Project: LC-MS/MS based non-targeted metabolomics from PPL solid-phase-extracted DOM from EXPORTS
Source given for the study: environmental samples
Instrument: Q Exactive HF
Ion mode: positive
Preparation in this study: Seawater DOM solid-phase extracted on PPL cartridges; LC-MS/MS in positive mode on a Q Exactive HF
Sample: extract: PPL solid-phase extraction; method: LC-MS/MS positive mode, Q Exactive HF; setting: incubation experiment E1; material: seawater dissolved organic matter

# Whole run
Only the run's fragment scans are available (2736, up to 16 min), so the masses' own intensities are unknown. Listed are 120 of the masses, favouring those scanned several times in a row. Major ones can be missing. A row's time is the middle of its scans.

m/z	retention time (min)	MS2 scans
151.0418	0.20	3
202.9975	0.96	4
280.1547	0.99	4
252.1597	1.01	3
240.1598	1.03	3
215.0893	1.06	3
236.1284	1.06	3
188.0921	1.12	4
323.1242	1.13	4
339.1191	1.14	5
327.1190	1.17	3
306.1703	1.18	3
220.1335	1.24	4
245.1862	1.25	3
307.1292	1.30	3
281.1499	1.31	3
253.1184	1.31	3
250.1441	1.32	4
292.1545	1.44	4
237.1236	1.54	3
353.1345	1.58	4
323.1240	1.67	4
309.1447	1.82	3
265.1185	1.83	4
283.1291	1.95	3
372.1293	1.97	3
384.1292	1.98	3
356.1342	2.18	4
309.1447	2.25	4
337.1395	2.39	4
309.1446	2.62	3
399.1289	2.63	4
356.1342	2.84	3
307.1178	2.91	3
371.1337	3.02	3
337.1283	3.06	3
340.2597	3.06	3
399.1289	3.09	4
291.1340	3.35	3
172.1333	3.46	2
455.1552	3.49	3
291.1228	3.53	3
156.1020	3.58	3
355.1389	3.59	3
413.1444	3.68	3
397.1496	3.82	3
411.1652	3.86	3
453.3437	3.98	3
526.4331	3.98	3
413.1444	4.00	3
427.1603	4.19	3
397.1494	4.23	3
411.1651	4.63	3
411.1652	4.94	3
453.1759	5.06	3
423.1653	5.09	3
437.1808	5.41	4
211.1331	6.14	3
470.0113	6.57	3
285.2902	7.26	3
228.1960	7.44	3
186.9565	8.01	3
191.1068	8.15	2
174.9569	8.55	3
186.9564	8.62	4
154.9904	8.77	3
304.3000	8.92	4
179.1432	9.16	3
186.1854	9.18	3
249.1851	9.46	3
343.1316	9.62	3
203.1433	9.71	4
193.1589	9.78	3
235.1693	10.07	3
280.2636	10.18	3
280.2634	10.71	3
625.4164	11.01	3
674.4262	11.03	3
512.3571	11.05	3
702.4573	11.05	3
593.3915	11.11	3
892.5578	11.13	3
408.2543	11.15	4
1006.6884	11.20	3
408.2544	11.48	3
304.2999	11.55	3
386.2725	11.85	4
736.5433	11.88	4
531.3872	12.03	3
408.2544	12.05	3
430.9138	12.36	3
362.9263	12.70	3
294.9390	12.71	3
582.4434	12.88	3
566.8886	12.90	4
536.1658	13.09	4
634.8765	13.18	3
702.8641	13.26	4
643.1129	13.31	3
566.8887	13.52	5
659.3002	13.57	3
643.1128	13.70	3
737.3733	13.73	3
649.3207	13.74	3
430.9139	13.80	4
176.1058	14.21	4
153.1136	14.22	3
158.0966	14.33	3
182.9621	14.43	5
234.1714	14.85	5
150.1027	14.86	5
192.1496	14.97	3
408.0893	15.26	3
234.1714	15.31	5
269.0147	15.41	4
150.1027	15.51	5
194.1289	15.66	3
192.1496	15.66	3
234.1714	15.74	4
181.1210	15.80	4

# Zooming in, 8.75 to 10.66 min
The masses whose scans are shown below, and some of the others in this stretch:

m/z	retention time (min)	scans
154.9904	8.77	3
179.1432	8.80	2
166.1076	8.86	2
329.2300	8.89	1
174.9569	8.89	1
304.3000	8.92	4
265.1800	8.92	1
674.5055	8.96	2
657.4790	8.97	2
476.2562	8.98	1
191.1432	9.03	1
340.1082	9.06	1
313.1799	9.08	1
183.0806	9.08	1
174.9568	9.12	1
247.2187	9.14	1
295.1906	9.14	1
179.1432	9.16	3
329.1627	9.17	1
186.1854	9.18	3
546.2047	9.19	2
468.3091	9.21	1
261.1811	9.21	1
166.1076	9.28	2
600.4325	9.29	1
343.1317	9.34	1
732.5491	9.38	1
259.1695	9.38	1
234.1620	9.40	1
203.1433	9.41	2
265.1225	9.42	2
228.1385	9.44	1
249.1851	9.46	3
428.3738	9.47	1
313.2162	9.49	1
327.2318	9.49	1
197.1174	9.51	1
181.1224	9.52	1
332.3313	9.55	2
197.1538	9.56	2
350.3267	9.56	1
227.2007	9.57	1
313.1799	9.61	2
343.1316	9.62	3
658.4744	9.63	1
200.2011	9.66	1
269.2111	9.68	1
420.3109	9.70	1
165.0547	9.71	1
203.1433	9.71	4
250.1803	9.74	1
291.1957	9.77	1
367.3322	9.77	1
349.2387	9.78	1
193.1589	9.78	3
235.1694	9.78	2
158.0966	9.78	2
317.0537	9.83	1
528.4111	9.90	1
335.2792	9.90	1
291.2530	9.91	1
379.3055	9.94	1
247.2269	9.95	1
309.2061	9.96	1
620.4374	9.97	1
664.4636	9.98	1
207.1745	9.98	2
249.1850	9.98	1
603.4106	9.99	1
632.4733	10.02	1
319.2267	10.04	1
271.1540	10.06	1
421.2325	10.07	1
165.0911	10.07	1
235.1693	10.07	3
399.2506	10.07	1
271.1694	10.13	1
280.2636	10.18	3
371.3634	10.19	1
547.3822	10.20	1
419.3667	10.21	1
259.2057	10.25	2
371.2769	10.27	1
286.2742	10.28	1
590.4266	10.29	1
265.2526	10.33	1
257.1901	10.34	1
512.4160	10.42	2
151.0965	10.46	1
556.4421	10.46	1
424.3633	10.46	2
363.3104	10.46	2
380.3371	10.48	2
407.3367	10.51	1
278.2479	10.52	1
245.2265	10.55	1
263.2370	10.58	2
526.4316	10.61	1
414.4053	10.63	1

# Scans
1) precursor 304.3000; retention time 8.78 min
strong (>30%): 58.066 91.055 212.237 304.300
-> Benzododecinium, CCCCCCCCCCCC[N+](C)(C)Cc1ccccc1 or a close isomer (C21H38N, [M]+). (p = 0.97) Class: Benzene and substituted derivatives.

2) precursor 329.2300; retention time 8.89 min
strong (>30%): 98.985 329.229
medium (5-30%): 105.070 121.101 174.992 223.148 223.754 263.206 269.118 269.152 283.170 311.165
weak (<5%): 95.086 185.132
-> Composition C16H34NaO5+; not identified further. This ion alone may not settle the call.

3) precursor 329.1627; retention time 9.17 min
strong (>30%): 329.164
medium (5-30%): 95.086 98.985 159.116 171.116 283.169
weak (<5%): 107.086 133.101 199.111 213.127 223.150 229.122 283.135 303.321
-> Likely formula C20H22N2O ([M+Na]+, ion C20H22N2NaO+). This ion alone may not settle the call. (p = 0.70)

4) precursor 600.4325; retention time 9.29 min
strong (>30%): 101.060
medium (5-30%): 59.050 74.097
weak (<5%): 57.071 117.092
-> Fragments: 101.060 C5H9O2+, 59.050 C3H7O+. Best ion formula, uncertain: C29H62NO11+. (p = 0.68)

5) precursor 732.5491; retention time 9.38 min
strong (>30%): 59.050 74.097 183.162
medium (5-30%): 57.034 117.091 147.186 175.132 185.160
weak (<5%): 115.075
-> Peaks explained: 117.091 C6H13O2+, 59.050 C3H7O+, 57.034 C3H5O+. Composition C36H78NO13+; not identified further. (p = 0.96) Class: Organooxygen compounds.

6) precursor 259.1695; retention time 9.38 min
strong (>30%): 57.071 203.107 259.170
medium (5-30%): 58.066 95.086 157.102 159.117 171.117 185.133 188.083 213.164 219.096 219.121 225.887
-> Assigned product ions: 213.164 C16H21+, 203.107 C13H15O2+, 57.071 C4H9+. Composition C17H23O2+; not identified further. (p = 0.99)

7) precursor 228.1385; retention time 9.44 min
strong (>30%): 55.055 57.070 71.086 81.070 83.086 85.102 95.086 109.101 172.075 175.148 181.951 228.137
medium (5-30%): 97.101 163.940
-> Assigned product ions: 95.086 C7H11+, 57.070 C4H9+. Composition C15H18NO+; not identified further. (p = 0.96)

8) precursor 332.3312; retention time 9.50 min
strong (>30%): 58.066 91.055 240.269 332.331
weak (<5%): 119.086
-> Assigned product ions: 240.269 C16H34N+, 91.055 C7H7+, 58.066 C3H8N+. Composition C23H42N+; not identified further. (p = 1.00) Class: Benzene and substituted derivatives.

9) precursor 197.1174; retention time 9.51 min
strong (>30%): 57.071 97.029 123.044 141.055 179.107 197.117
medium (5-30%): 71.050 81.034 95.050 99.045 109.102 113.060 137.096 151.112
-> Composition C11H17O3+; not identified further. (p = 1.00)

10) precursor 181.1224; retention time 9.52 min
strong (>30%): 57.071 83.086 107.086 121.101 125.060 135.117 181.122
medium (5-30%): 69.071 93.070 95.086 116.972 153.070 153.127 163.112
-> Assigned product ions: 135.117 C10H15+, 125.060 C7H9O2+, 83.086 C6H11+. Likely formula C11H16O2 ([M+H]+, ion C11H17O2+). (p = 0.99)

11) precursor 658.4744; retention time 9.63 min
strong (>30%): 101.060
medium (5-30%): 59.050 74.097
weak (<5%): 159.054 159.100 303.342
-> Likely formula C32H64O12 ([M+NH4]+, ion C32H68NO12+). (p = 0.75).
Chance of each structure for C32H64O12 [M+NH4]+:
  0.06 CC(=O)OC(C)COC(C)COC(C)COC(C)COC(C)COC(C)COC(C)COC(C)COC(C)COC(C)CO (in silico)
  0.04 CC(=O)OCC(C)OCC(C)OCC(C)OCC(C)OCC(C)OCC(C)OCC(C)OCC(C)OCC(C)OCC(C)O (in silico)
  0.03 CCC(=O)OCCOCC(C)OCC(C)OCC(C)OCC(C)OCC(C)OCC(C)OCC(C)OCC(C)OCC(C)O (in silico)
  0.87 not listed

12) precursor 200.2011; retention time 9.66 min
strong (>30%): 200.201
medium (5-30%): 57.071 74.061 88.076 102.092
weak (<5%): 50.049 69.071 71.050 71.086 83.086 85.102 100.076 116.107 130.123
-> Assigned ions: 116.107 C6H14NO+, 102.092 C5H12NO+, 88.076 C4H10NO+, 74.061 C3H8NO+, 71.086 C5H11+, 57.071 C4H9+. Composition C12H26NO+; not identified further. (p = 1.00) Class: Fatty Acyls.

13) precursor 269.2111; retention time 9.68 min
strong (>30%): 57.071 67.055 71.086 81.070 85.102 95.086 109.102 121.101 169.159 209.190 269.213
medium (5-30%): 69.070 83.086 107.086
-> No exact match. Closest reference: 8-hydroxy-8-(3-octyloxiran-2-yl)octanoic acid, CCCCCCCCC1OC1C(O)CCCCCCC(=O)O ([M+H-H2O]+ 297.2424), shifted by -28.0313 (-C2H4). That gives C16H29O3+. The scaffold is a hypothesis.

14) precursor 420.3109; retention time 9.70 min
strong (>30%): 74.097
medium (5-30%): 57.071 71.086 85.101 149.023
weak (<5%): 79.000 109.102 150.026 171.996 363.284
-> Composition C25H42NO4+; not identified further. (p = 0.98)

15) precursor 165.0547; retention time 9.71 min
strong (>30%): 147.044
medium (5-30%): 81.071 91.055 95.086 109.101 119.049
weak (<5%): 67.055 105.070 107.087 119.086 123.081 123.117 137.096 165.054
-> Composition C9H9O3+; not identified further. May be an in-source fragment. (p = 1.00)

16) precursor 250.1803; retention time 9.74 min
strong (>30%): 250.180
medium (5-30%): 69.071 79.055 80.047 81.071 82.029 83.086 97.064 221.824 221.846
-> Assigned product ions: 83.086 C6H11+, 81.071 C6H9+, 79.055 C6H7+, 69.071 C5H9+. Composition C15H24NO2+; not identified further. (p = 0.98)

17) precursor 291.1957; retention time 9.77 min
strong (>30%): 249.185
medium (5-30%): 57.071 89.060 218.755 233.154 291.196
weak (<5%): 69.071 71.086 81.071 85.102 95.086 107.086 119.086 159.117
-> Composition C18H27O3+; not identified further. (p = 0.98)

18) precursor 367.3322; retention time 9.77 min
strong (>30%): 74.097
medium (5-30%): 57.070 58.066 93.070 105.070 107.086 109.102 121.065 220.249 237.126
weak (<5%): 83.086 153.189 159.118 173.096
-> Fragments: 74.097 C4H12N+, 58.066 C3H8N+. Composition C22H43N2O2+; not identified further. (p = 0.94)

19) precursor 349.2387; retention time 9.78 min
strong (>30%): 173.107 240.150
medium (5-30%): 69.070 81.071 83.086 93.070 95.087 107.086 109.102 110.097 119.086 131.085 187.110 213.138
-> Best ion formula, uncertain: C22H29N4+. (p = 0.66)

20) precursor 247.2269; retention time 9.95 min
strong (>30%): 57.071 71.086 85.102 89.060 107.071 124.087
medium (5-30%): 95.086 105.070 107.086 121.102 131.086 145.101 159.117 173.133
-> Likely formula C14H30O3 ([M+H]+, ion C14H31O3+). (p = 0.99). Class: Organooxygen compounds.
Chance of each structure for C14H30O3 [M+H]+:
  0.41 2-(2-decoxyethoxy)ethanol, CCCCCCCCCCOCCOCCO
  0.59 not listed

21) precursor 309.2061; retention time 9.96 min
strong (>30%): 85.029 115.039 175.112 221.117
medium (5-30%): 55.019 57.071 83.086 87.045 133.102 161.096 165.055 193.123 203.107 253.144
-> Assigned ions: 115.039 C5H7O3+, 85.029 C4H5O2+. Likely formula C18H28O4 ([M+H]+, ion C18H29O4+). (p = 0.84)

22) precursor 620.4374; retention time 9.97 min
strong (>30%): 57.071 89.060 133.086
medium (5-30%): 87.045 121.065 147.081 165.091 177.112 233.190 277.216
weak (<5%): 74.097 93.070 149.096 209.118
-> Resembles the [M+NH4]+ spectrum of Nonoxynol-9 (CCCCCCCCCc1ccc(OCCOCCOCCOCCOCCOCCOCCOCCOCCO)cc1, m/z 634.4525); the precursor differs by -CH2. Likely C32H58O10, observed as [M+NH4]+. Suggests one CH2 fewer (demethylated form or lower homolog). The link is tentative.

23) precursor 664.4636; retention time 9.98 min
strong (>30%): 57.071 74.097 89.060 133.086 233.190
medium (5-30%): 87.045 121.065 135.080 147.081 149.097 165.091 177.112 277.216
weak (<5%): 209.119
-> Composition C34H66NO11+; not identified further. (p = 1.00)

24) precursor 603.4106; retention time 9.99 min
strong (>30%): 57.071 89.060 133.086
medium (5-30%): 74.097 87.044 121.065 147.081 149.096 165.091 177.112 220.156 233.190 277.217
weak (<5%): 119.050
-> Appears at about the same time as scan 22, and the two masses fit one molecule, C32H58O10, as [M+NH4]+ there and [M+H]+ here. [M+H]+ of C32H58O10; best candidate, uncertain: Igepal CA, CC(C)(C)CC(C)(C)c1ccc(OCCOCCOCCOCCOCCOCCOCCOCCOCCO)cc1. (p = 0.57). Class: Benzene and substituted derivatives.
Chance of each structure for C32H58O10 [M+H]+:
  0.57 Igepal CA, CC(C)(C)CC(C)(C)c1ccc(OCCOCCOCCOCCOCCOCCOCCOCCOCCO)cc1
  0.43 not listed

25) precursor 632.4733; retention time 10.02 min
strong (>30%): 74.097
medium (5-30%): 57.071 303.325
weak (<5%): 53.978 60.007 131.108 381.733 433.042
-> By mass alone: 74.097 C4H12N+, 57.071 C4H9+. Ranked ion formulas (unconfirmed): C34H66NO9+, score 0.54. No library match.

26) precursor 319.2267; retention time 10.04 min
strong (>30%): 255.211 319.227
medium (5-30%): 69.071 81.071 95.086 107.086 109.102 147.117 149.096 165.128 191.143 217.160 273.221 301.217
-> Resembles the [M+H-H2O]+ spectrum of 7-hydroxy-1,4a-dimethyl-9-oxo-7-propan-2-yl-2,3,4,4b,5,6,10,10a-octahydrophenanthrene-1-carboxylic acid (CC(C)C1(O)C=C2C(=O)CC3C(C)(C(=O)O)CCCC3(C)C2CC1, m/z 317.2111); the precursor differs by +H2. That gives C20H31O3+. The scaffold is a hypothesis.

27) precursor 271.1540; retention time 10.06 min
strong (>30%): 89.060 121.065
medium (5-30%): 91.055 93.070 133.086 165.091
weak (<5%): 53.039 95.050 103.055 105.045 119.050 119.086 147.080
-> Assigned ions: 121.065 C8H9O+, 89.060 C4H9O2+. Composition C14H23O5+; not identified further. (p = 1.00) Class: Phenol ethers. May be an in-source fragment.

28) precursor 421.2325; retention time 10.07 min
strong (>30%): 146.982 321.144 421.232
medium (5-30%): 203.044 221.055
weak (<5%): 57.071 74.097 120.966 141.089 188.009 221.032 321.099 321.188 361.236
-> Fragment formulas: 321.144 C12H27NaO6P+, 221.055 C6H15NaO5P+, 203.044 C6H13NaO4P+, 146.982 C2H5NaO4P+, 141.089 C6H14NaO2+. Likely formula C18H39O7P ([M+Na]+, ion C18H39NaO7P+). (p = 1.00). Class: Organic phosphoric acids and derivatives.
Chance of each structure for C18H39O7P [M+Na]+:
  0.17 Tri(butoxyethyl)phosphate, CCCCOCCOP(=O)(OCCOCCCC)OCCOCCCC
  0.83 not listed

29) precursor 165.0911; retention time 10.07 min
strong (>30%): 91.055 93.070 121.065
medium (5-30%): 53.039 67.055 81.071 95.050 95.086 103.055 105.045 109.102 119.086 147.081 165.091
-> Composition C10H13O2+; not identified further. May be an in-source fragment. (p = 1.00)

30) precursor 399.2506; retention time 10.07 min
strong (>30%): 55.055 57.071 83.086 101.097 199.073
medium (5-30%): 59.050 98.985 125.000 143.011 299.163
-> Elutes with scan 28, and the two masses fit one molecule, C18H39O7P, as [M+Na]+ there and [M+H]+ here. Tri(butoxyethyl)phosphate, C18H39O7P, [M+H]+, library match (level 2). SMILES CCCCOCCOP(=O)(OCCOCCCC)OCCOCCCC Stereochemistry is not determined.

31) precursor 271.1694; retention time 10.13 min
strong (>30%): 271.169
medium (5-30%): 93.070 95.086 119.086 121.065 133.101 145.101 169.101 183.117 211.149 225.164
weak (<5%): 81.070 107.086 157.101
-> Composition C18H23O2+; not identified further. (p = 1.00)

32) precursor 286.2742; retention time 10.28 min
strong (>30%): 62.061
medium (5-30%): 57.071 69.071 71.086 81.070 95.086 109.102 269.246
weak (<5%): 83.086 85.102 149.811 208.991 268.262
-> Level 2: Pentadecanoyl Ethanolamide | C17H35NO2 | [M+H]+ | CCCCCCCCCCCCCCC(=O)NCCO Shorthand NAE 15:0. The spectrum does not place double bonds or branches.

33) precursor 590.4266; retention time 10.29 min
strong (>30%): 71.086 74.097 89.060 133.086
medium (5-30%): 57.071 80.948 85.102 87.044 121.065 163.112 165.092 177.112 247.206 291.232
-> Composition C31H60NO9+; not identified further. (p = 1.00) Class: Phenol ethers.

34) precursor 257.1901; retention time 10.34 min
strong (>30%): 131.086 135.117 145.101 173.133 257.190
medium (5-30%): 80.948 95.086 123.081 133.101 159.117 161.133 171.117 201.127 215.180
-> Composition C18H25O+; not identified further. (p = 1.00)

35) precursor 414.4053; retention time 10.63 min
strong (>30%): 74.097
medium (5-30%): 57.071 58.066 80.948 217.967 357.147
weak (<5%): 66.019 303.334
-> By mass alone: 74.097 C4H12N+, 58.066 C3H8N+, 57.071 C4H9+. Ranked ion formulas (unconfirmed): C24H52N3O2+, score 0.20. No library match.

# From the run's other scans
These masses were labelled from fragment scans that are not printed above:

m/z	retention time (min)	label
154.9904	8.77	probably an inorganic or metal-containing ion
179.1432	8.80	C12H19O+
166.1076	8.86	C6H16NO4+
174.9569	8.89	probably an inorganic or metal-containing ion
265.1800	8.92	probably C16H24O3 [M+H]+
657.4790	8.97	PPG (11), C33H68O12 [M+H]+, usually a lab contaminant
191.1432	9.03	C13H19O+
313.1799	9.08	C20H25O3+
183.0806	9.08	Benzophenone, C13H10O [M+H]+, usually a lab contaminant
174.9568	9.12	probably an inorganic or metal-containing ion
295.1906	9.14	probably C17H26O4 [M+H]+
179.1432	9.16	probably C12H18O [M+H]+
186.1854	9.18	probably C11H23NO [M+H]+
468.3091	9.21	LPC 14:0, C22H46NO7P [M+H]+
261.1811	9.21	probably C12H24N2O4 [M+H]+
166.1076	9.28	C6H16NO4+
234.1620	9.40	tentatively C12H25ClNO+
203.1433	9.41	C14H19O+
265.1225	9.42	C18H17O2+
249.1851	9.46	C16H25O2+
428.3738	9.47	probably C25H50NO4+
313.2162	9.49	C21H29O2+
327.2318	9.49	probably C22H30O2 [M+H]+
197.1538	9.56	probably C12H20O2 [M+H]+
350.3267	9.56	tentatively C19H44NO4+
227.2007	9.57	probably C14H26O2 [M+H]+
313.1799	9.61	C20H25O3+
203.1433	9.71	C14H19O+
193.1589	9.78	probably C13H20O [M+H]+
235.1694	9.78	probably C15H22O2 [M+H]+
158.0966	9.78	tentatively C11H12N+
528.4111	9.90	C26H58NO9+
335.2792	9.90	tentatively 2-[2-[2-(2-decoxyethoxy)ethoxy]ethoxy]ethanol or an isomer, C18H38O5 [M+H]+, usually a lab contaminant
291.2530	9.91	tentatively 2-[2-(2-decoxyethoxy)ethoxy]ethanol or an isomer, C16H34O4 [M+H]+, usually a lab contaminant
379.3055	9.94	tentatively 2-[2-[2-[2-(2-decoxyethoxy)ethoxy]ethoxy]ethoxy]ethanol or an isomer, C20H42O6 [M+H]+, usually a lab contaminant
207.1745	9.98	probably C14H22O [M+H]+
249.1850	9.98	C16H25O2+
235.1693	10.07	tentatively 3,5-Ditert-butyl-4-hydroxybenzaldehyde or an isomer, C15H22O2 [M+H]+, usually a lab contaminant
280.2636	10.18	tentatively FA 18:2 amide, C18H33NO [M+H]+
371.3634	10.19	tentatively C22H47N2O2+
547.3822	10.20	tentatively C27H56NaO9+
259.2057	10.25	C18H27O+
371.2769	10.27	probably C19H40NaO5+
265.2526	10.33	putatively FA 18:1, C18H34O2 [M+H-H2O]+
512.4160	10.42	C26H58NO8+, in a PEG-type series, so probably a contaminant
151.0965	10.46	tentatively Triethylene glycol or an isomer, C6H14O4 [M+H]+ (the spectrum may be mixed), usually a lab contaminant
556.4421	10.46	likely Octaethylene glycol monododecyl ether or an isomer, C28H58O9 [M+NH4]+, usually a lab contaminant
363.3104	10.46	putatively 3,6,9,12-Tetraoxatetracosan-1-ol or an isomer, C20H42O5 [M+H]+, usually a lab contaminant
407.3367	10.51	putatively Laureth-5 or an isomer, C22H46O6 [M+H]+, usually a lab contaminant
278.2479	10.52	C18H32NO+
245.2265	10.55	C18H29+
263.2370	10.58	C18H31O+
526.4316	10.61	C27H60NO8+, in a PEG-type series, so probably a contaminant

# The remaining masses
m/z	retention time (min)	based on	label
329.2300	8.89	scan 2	probably C16H34NaO5+
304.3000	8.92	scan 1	Benzododecinium or an isomer, C21H38N [M]+, usually a lab contaminant
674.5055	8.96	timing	probably [M+NH4]+ of the molecule that gives 657.4790 (PPG (11)), usually a lab contaminant
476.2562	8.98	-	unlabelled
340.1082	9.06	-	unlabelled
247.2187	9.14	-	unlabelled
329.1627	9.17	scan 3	probably C20H22N2O [M+Na]+
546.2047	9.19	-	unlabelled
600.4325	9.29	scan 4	tentatively C29H62NO11+
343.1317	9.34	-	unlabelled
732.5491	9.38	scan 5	C36H78NO13+
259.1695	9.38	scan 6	C17H23O2+
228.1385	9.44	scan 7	C15H18NO+
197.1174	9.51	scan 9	C11H17O3+
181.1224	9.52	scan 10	probably C11H16O2 [M+H]+
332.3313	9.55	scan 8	C23H42N+
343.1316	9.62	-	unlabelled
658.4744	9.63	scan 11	probably C32H64O12 [M+NH4]+
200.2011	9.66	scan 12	C12H26NO+
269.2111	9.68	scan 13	C16H29O3+
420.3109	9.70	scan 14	C25H42NO4+
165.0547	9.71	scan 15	C9H9O3+
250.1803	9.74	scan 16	C15H24NO2+
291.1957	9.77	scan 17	C18H27O3+
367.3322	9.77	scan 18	C22H43N2O2+
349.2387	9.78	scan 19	tentatively C22H29N4+
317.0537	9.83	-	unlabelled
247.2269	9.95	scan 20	probably C14H30O3 [M+H]+
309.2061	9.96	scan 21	probably C18H28O4 [M+H]+
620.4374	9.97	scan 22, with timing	probably [M+NH4]+ of the molecule that gives 603.4106 (tentatively Igepal CA), usually a lab contaminant
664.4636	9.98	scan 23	C34H66NO11+, in a PEG-type series, so probably a contaminant
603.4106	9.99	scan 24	tentatively Igepal CA, C32H58O10 [M+H]+, usually a lab contaminant
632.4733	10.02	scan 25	unlabelled
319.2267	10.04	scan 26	C20H31O3+
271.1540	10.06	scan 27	C14H23O5+
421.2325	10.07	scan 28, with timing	probably [M+Na]+ of the molecule that gives 399.2506 (putatively Tri(butoxyethyl)phosphate), usually a lab contaminant
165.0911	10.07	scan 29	C10H13O2+
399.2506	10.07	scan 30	putatively Tri(butoxyethyl)phosphate, C18H39O7P [M+H]+, usually a lab contaminant
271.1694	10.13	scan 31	C18H23O2+
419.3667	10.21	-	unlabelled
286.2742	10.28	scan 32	putatively Pentadecanoyl Ethanolamide or an isomer, C17H35NO2 [M+H]+
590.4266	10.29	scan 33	C31H60NO9+
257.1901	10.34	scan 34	C18H25O+
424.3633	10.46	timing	probably [M+NH4]+ of the molecule that gives 407.3367 (putatively Laureth-5 or an isomer), usually a lab contaminant
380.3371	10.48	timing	probably [M+NH4]+ of the molecule that gives 363.3104 (putatively 3,6,9,12-Tetraoxatetracosan-1-ol or an isomer), usually a lab contaminant
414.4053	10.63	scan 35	unlabelled

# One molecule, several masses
- At 8.97 min, 2 masses probably come from one molecule, PPG (11) (C33H68O12), usually a lab contaminant: 657.4790 [M+H]+ and 674.5055 [M+NH4]+.
- At 9.99 min, 2 masses probably come from one molecule, tentatively Igepal CA (C32H58O10), usually a lab contaminant: 603.4106 [M+H]+ and 620.4374 [M+NH4]+.
- At 10.07 min, 2 masses probably come from one molecule, putatively Tri(butoxyethyl)phosphate (C18H39O7P), usually a lab contaminant: 399.2506 [M+H]+ and 421.2325 [M+Na]+.
- At 10.46 min, 2 masses probably come from one molecule, putatively 3,6,9,12-Tetraoxatetracosan-1-ol or an isomer (C20H42O5), usually a lab contaminant: 363.3104 [M+H]+ and 380.3371 [M+NH4]+.
- At 10.51 min, 2 masses probably come from one molecule, putatively Laureth-5 or an isomer (C22H46O6), usually a lab contaminant: 407.3367 [M+H]+ and 424.3633 [M+NH4]+.